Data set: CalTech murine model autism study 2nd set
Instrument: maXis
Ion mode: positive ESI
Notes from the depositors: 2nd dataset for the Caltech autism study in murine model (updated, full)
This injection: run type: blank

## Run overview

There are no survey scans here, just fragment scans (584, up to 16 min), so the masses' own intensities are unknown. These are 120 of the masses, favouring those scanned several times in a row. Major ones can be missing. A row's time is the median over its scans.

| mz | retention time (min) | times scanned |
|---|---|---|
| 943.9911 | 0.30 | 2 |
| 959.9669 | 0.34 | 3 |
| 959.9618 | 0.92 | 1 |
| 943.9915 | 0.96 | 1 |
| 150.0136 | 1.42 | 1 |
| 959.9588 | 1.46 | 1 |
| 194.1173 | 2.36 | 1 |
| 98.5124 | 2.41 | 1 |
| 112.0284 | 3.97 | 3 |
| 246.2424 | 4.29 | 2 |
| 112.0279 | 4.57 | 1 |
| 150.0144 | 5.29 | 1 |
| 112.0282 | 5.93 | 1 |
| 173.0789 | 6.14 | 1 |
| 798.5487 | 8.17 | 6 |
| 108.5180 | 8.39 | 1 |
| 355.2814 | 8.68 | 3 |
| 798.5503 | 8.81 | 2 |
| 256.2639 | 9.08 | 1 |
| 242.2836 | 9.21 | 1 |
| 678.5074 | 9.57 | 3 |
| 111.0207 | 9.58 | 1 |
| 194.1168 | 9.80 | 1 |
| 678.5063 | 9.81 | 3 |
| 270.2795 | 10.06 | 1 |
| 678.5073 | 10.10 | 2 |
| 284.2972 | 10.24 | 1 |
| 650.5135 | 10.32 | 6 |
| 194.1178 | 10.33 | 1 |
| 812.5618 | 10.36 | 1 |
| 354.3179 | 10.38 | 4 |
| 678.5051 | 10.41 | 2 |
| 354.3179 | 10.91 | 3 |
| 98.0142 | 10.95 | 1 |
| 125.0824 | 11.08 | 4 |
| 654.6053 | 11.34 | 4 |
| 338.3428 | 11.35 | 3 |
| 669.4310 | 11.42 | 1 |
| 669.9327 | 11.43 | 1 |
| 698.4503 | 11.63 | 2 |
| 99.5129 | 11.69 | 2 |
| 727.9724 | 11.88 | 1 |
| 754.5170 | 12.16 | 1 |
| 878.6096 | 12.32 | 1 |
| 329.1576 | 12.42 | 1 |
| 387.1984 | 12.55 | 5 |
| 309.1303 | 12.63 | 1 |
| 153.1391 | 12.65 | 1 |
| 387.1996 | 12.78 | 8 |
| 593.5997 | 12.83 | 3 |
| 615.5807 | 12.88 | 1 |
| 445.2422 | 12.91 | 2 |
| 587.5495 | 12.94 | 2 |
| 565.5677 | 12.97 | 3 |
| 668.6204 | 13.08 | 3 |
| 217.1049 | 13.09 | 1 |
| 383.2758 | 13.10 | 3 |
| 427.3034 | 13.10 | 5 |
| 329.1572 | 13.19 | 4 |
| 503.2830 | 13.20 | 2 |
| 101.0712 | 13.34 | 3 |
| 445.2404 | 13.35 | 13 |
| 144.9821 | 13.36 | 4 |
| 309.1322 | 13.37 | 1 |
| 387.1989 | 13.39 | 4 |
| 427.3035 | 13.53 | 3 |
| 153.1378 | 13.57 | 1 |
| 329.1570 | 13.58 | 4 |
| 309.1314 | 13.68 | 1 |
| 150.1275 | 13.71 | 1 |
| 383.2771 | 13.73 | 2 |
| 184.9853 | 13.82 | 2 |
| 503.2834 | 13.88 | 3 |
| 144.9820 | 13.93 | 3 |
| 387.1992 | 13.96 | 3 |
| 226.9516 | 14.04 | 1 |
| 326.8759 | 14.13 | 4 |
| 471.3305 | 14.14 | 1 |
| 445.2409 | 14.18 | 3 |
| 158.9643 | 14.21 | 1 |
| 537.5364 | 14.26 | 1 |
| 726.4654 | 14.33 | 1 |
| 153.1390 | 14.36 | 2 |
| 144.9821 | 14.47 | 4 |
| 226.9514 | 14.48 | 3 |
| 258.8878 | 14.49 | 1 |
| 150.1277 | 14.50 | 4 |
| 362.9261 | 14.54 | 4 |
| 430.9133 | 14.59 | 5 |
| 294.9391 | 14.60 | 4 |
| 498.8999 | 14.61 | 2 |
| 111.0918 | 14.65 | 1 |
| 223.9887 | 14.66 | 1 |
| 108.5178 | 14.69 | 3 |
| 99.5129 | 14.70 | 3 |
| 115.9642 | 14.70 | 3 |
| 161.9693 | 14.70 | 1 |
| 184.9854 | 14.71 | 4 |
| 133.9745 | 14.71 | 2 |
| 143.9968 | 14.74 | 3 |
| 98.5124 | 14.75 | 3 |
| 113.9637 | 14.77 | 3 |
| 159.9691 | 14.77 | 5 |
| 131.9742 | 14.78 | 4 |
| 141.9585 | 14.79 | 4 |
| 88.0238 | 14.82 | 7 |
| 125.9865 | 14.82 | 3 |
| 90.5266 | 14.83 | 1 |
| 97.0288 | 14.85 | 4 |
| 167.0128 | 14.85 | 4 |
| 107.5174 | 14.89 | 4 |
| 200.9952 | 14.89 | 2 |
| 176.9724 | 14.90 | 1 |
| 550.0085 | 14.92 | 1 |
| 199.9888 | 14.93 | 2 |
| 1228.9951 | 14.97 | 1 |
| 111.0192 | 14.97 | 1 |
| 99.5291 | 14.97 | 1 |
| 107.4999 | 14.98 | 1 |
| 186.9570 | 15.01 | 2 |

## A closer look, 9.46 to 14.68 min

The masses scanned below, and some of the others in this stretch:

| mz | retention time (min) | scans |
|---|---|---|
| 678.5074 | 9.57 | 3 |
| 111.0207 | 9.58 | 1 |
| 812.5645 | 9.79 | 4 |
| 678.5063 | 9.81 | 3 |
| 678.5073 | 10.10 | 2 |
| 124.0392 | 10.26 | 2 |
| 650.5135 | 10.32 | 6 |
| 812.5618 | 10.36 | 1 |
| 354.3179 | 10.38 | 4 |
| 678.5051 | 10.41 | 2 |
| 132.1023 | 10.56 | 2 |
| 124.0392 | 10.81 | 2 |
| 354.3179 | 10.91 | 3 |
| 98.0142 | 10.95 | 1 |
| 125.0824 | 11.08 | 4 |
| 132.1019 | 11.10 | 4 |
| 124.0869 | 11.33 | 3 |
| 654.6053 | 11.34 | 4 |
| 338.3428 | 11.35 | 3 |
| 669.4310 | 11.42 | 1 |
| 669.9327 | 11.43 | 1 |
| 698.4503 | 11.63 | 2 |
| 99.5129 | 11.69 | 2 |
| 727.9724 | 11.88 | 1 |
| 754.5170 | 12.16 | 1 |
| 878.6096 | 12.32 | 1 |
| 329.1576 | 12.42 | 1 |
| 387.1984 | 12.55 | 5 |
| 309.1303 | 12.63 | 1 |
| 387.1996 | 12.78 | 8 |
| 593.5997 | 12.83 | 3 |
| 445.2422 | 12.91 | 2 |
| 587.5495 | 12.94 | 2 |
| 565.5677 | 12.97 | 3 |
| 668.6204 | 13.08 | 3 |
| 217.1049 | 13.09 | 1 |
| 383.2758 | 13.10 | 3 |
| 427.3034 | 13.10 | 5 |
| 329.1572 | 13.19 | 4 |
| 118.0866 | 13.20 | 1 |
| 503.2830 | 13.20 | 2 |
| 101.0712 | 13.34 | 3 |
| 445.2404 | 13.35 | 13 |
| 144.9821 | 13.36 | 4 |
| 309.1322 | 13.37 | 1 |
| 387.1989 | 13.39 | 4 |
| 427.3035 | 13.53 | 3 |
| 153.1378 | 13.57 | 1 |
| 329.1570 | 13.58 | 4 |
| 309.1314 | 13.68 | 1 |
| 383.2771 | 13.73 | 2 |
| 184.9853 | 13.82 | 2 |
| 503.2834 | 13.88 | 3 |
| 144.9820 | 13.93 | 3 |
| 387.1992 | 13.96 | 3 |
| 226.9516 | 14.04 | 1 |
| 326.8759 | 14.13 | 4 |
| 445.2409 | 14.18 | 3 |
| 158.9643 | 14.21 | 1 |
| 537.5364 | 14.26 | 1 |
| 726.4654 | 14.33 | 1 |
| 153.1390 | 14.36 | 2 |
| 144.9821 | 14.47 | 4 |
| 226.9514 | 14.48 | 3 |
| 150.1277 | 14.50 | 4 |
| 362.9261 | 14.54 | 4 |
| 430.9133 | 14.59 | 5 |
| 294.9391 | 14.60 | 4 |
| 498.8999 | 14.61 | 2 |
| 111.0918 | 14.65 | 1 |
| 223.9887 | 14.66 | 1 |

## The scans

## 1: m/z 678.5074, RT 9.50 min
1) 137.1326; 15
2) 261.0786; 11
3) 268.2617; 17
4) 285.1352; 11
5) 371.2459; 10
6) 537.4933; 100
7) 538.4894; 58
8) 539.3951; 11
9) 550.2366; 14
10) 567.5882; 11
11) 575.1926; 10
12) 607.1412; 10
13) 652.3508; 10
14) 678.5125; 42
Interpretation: PE 31:0, C36H72NO8P, [M+H]+; phosphatidylethanolamine by its class-specific fragments.
Peak formulas, by exact mass: 137.1326 C10H17+; 678.5125 C36H73NO8P+ precursor

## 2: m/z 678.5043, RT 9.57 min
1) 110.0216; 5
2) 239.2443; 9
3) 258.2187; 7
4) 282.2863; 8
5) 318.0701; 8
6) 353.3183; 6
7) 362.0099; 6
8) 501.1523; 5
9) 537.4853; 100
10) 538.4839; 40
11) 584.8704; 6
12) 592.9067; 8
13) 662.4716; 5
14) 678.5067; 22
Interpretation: Level 3: PE 31:0 | C36H72NO8P | [M+H]+. Sum composition; the individual chains are not resolved.
Peak formulas, by exact mass: 353.3183 C26H41+; 537.4853 C34H65O4+; 538.4839 C33H64NO4+; 662.4716 C35H69NO8P+ (loss of CH4); 678.5067 C36H73NO8P+ precursor

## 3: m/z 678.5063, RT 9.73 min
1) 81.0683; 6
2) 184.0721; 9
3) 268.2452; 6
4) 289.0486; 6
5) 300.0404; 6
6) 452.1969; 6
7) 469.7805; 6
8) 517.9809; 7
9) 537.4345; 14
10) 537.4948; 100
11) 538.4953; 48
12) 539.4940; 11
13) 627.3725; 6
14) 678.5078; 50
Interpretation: Composition C36H73NO8P+; not identified further.

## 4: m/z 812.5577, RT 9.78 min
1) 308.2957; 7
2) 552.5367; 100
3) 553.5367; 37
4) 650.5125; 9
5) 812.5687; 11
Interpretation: C41H83NO12P+; most likely C41H82NO12P as [M+H]+. No structure assigned. (p = 0.80).
Peak formulas, by exact mass: 308.2957 C20H38NO+; 552.5367 C35H70NO3+; 553.5367 C39H69O+; 650.5125 C35H73NO7P+; 812.5687 C41H83NO12P+ precursor

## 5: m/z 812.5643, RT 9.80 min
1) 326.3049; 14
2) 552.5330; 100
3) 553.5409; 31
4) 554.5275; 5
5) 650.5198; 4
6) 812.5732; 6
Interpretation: C41H83NO12P+; most likely C41H82NO12P as [M+H]+. No structure assigned. (p = 0.80).
Peak formulas, by exact mass: 326.3049 C20H40NO2+; 552.5330 C35H70NO3+; 650.5198 C35H72NO9+; 812.5732 C41H83NO12P+ precursor

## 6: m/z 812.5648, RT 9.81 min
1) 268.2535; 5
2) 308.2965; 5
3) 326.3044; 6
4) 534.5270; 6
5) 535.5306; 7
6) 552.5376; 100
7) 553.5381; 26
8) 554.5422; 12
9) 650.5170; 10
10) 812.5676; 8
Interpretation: C41H83NO12P+; most likely C41H82NO12P as [M+H]+. No structure assigned. (p = 0.80).
Peak formulas, by exact mass: 308.2965 C20H38NO+; 326.3044 C20H40NO2+; 534.5270 C35H68NO2+; 552.5376 C35H70NO3+; 650.5170 C35H73NO7P+; 812.5676 C41H83NO12P+ precursor

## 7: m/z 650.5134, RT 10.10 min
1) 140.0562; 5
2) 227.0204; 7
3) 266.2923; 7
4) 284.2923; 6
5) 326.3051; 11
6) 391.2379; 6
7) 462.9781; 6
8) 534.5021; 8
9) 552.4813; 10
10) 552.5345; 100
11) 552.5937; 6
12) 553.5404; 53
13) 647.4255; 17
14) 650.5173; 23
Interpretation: Ion formula probably C35H73NO7P+. (p = 0.74).
Peak formulas, by exact mass: 326.3051 C20H40NO2+; 534.5021 C31H69NO3P+; 552.5345 C35H70NO3+ (loss of H3PO4); 650.5173 C35H73NO7P+ precursor

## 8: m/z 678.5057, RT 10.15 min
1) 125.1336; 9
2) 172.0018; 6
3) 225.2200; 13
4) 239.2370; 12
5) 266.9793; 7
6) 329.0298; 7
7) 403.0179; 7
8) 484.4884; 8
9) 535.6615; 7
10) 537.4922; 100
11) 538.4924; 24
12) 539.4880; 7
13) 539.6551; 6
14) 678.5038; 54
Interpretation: Fragments are those of a phosphatidylethanolamine. Mass fits PE 31:0, C36H72NO8P, as [M+H]+.
Peak formulas, by exact mass: 125.1336 C9H17+; 172.0018 C2H7NO6P+; 225.2200 C15H29O+; 239.2370 C16H31O+; 484.4884 C34H62N+; 537.4922 C34H65O4+; 678.5038 C36H73NO8P+ precursor

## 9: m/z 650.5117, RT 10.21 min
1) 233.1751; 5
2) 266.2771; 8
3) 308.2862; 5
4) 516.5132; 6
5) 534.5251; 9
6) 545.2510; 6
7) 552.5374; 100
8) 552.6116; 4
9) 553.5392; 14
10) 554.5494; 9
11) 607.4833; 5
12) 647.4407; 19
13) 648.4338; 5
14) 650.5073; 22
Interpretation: Ion formula probably C35H73NO7P+. (p = 0.78).
Peak formulas, by exact mass: 233.1751 C12H25O4+; 552.5374 C35H70NO3+ (loss of H3PO4); 554.5494 C35H72NO3+ (loss of HO4P); 650.5073 C35H73NO7P+ precursor

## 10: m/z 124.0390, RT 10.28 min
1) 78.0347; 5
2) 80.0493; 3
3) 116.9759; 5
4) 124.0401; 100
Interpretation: C6H6NO2+; most likely C6H5NO2 as [M+H]+. No structure assigned. (p = 0.90).
Peak formulas, by exact mass: 78.0347 C5H4N+ (loss of CH2O2); 80.0493 C5H6N+ (loss of CO2); 124.0401 C6H6NO2+ precursor
Candidates for C6H5NO2 [M+H]+, with the chance of each: nicotinic acid, O=C(O)c1cccnc1: 0.32; Picolinic acid, O=C(O)c1ccccn1: 0.09; Isonicotinic acid, O=C(O)c1ccncc1: 0.08; other: 0.51

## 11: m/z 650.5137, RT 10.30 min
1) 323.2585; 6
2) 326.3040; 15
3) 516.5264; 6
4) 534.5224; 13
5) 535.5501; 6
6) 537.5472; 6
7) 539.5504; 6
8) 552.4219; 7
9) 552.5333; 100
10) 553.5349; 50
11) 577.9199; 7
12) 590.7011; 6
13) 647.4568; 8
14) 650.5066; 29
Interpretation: Ion formula probably C35H73NO7P+. A better scan would help confirm this. (p = 0.77).
Peak formulas, by exact mass: 323.2585 C20H35O3+; 326.3040 C20H40NO2+; 552.4219 C32H59NO4P+; 552.5333 C35H70NO3+ (loss of H3PO4); 650.5066 C35H73NO7P+ precursor

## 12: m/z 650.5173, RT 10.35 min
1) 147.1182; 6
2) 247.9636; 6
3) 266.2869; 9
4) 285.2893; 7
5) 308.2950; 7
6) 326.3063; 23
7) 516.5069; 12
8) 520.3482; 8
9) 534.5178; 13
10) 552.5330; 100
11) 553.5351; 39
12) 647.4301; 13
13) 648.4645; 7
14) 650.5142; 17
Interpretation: Ion formula probably C35H73NO7P+. A better scan would help confirm this. (p = 0.74).
Peak formulas, by exact mass: 147.1182 C11H15+; 308.2950 C20H38NO+; 326.3063 C20H40NO2+; 552.5330 C35H70NO3+ (loss of H3PO4); 650.5142 C35H73NO7P+ precursor

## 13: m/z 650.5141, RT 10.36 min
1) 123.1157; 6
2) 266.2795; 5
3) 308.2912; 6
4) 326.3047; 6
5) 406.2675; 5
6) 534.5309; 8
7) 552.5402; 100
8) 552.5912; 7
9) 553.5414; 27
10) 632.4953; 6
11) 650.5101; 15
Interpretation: Ion formula probably C35H73NO7P+. (p = 0.75).
Peak formulas, by exact mass: 326.3047 C20H40NO2+; 552.5402 C35H70NO3+ (loss of H3PO4); 650.5101 C35H73NO7P+ precursor

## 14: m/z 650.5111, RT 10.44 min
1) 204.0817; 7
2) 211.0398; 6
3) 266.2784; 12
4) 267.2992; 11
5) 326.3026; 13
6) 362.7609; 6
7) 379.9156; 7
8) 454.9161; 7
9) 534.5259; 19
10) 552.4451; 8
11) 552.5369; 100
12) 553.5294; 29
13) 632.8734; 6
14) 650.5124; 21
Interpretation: Ion formula probably C35H73NO7P+. A better scan would help confirm this. (p = 0.74).
Peak formulas, by exact mass: 552.5369 C35H70NO3+ (loss of H3PO4); 650.5124 C35H73NO7P+ precursor

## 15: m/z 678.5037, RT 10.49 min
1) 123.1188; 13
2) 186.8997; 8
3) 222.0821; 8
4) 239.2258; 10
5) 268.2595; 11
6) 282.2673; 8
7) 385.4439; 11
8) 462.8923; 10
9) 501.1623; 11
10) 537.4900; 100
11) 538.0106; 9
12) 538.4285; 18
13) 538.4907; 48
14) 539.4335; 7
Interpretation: Ion formula probably C36H73NO8P+. (p = 0.81).
Peak formulas, by exact mass: 537.4900 C34H65O4+

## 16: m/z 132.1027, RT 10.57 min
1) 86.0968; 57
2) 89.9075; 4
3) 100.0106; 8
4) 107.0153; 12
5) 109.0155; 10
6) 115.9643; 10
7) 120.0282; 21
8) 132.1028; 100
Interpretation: Composition C6H14NO2+; not identified further. A better scan would help confirm this.

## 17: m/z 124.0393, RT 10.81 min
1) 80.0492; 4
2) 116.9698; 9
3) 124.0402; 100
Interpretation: Ion formula probably C6H6NO2+. A better scan would help confirm this.

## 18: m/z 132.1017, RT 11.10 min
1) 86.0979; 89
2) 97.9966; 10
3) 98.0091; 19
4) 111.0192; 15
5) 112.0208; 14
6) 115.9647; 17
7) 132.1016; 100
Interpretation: Composition C6H14NO2+; not identified further. A better scan would help confirm this.

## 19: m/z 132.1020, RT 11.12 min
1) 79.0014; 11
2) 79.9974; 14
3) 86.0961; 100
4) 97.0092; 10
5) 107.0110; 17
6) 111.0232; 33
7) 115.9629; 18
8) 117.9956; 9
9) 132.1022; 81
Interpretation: C6H14NO2+; most likely C6H13NO2 as [M+H]+. No structure assigned.

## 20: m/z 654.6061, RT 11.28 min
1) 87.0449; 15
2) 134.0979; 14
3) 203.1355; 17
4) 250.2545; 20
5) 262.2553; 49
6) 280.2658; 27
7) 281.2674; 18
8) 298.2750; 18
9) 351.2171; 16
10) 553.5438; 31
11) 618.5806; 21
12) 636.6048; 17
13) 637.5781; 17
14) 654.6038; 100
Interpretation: Ion formula probably C40H80NO5+.

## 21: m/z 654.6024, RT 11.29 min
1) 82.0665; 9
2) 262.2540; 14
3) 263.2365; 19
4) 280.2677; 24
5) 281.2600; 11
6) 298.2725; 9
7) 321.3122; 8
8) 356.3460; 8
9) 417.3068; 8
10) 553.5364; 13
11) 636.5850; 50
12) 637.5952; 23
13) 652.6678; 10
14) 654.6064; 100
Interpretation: Ion formula probably C40H80NO5+.

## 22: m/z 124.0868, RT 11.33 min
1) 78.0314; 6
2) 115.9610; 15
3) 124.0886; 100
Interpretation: Composition C6H10N3+; not identified further. A better scan would help confirm this.

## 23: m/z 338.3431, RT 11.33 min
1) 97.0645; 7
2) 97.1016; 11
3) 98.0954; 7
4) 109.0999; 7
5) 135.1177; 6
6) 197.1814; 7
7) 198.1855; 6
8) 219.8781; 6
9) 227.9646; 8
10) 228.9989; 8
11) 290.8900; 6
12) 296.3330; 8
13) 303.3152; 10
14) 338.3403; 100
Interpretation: Ion formula probably C22H44NO+.

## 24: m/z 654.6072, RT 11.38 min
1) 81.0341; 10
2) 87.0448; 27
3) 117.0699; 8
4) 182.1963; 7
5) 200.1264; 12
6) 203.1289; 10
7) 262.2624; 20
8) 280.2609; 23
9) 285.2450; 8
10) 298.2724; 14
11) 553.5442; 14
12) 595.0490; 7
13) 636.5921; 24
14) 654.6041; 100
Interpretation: Tentatively the lipid Cer 40:1;O4 (C40H79NO5, [M+H]+).

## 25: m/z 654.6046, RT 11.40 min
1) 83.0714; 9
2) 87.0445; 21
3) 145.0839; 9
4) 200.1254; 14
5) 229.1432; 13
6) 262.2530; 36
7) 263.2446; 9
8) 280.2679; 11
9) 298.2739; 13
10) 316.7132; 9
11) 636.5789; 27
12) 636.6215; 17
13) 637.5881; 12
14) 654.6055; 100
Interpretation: Ion formula probably C40H80NO5+.

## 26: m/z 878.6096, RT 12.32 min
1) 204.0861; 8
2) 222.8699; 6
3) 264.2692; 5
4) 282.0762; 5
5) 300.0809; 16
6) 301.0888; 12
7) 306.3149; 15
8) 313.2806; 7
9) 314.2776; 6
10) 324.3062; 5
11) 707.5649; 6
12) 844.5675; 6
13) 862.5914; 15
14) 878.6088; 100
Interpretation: Unassigned.

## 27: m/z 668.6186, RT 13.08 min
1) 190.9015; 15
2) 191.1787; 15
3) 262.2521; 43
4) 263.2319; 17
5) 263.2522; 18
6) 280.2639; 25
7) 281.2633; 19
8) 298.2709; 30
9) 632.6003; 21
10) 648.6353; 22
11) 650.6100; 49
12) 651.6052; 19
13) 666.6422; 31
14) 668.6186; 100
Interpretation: Tentatively the lipid Cer 41:1;O4 (C41H81NO5, [M+H]+).

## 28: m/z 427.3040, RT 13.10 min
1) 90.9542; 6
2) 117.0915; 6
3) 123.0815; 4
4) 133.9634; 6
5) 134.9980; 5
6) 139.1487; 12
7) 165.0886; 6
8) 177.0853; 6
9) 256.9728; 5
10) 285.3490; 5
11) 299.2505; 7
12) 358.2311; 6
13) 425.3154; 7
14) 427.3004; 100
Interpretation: No confident match or formula.

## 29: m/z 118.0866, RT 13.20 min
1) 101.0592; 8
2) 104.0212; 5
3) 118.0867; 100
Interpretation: Composition C5H12NO2+; not identified further. (p = 0.96).
Peak formulas, by exact mass: 101.0592 C5H9O2+ (loss of NH3); 118.0867 C5H12NO2+ precursor

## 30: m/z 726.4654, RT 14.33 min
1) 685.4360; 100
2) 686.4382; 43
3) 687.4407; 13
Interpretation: Formula candidates: C35H68NO14+ 0.69.

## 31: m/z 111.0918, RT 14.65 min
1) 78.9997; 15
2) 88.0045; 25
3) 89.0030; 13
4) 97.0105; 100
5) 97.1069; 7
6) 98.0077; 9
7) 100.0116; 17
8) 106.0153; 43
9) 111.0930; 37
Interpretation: Ion formula probably C6H11N2+. The call may need more than this one scan. Much of the strong signal is not assigned to this ion.

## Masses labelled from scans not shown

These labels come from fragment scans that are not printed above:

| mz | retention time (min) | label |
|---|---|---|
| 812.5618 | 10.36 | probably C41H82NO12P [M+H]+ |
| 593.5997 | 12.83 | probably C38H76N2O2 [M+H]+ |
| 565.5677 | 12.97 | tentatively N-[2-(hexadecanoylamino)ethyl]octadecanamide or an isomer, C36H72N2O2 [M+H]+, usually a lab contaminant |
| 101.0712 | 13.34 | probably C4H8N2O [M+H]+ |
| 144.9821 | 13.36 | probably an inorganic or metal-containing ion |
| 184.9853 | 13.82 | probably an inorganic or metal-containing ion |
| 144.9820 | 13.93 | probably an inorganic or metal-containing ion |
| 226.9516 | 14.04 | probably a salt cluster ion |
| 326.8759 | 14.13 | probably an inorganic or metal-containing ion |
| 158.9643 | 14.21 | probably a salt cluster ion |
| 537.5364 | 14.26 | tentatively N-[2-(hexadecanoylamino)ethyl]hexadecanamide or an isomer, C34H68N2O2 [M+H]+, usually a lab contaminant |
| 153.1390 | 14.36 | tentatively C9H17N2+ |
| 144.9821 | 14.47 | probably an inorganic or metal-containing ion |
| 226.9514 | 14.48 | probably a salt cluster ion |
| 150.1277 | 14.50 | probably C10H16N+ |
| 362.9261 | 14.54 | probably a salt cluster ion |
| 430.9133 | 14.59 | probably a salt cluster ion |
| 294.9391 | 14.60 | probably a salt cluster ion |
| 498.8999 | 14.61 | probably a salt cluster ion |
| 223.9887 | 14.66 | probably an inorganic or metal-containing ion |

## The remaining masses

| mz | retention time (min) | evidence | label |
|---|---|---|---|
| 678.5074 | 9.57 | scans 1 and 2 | PE 31:0, C36H72NO8P [M+H]+ |
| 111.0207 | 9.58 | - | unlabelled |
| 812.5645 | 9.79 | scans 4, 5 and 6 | probably C41H82NO12P [M+H]+ |
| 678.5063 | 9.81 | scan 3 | probably C36H73NO8P+ |
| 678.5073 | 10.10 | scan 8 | PE 31:0, C36H72NO8P [M+H]+ |
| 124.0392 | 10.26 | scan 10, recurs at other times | probably C6H5NO2 [M+H]+ (perhaps background, or a peak's tail) |
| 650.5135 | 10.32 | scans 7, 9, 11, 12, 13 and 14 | tentatively C35H73NO7P+ |
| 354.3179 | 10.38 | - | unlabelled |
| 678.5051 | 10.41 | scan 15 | tentatively C36H73NO8P+ |
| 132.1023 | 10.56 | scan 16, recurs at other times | probably C6H14NO2+ (perhaps background, or a peak's tail) |
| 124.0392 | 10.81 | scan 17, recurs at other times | tentatively C6H6NO2+ (perhaps background, or a peak's tail) |
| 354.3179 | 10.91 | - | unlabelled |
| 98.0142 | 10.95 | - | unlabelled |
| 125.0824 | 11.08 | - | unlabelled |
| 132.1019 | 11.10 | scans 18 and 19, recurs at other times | probably C6H13NO2 [M+H]+ (perhaps background, or a peak's tail) |
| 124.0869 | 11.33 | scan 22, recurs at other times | probably C6H10N3+ (perhaps background, or a peak's tail) |
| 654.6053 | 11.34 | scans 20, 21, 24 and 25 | tentatively Cer 40:1;O4, C40H79NO5 [M+H]+ |
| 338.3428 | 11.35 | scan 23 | tentatively C22H44NO+ |
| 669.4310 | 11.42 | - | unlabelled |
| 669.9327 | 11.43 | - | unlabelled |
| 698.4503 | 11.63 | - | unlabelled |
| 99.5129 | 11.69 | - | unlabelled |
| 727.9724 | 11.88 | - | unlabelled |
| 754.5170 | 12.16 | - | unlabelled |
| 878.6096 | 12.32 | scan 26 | unlabelled |
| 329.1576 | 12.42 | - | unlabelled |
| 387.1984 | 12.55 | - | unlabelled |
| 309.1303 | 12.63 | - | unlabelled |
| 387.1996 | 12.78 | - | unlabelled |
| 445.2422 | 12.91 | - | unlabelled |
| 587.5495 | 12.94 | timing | probably [M+Na]+ of the molecule that gives 565.5677 (tentatively N-[2-(hexadecanoylamino)ethyl]octadecanamide or an isomer), usually a lab contaminant |
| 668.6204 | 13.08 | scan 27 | tentatively Cer 41:1;O4, C41H81NO5 [M+H]+ |
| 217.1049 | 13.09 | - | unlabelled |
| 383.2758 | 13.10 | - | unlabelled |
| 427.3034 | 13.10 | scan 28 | unlabelled |
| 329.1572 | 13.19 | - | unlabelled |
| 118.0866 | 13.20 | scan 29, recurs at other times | C5H12NO2+ (perhaps background, or a peak's tail) |
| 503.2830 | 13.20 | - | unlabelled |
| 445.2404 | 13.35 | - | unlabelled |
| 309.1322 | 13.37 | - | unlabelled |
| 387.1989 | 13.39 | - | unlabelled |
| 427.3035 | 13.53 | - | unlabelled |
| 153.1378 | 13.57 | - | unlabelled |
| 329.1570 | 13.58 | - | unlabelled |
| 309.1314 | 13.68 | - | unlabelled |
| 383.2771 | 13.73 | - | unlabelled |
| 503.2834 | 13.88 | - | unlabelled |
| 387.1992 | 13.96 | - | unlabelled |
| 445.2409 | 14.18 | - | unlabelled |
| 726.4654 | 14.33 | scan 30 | unlabelled |
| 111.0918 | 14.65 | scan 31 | tentatively C6H11N2+ (the spectrum may be mixed) |

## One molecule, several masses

- At 12.97 min, 2 masses probably come from one molecule, tentatively N-[2-(hexadecanoylamino)ethyl]octadecanamide or an isomer (C36H72N2O2), usually a lab contaminant: 565.5677 [M+H]+ and 587.5495 [M+Na]+.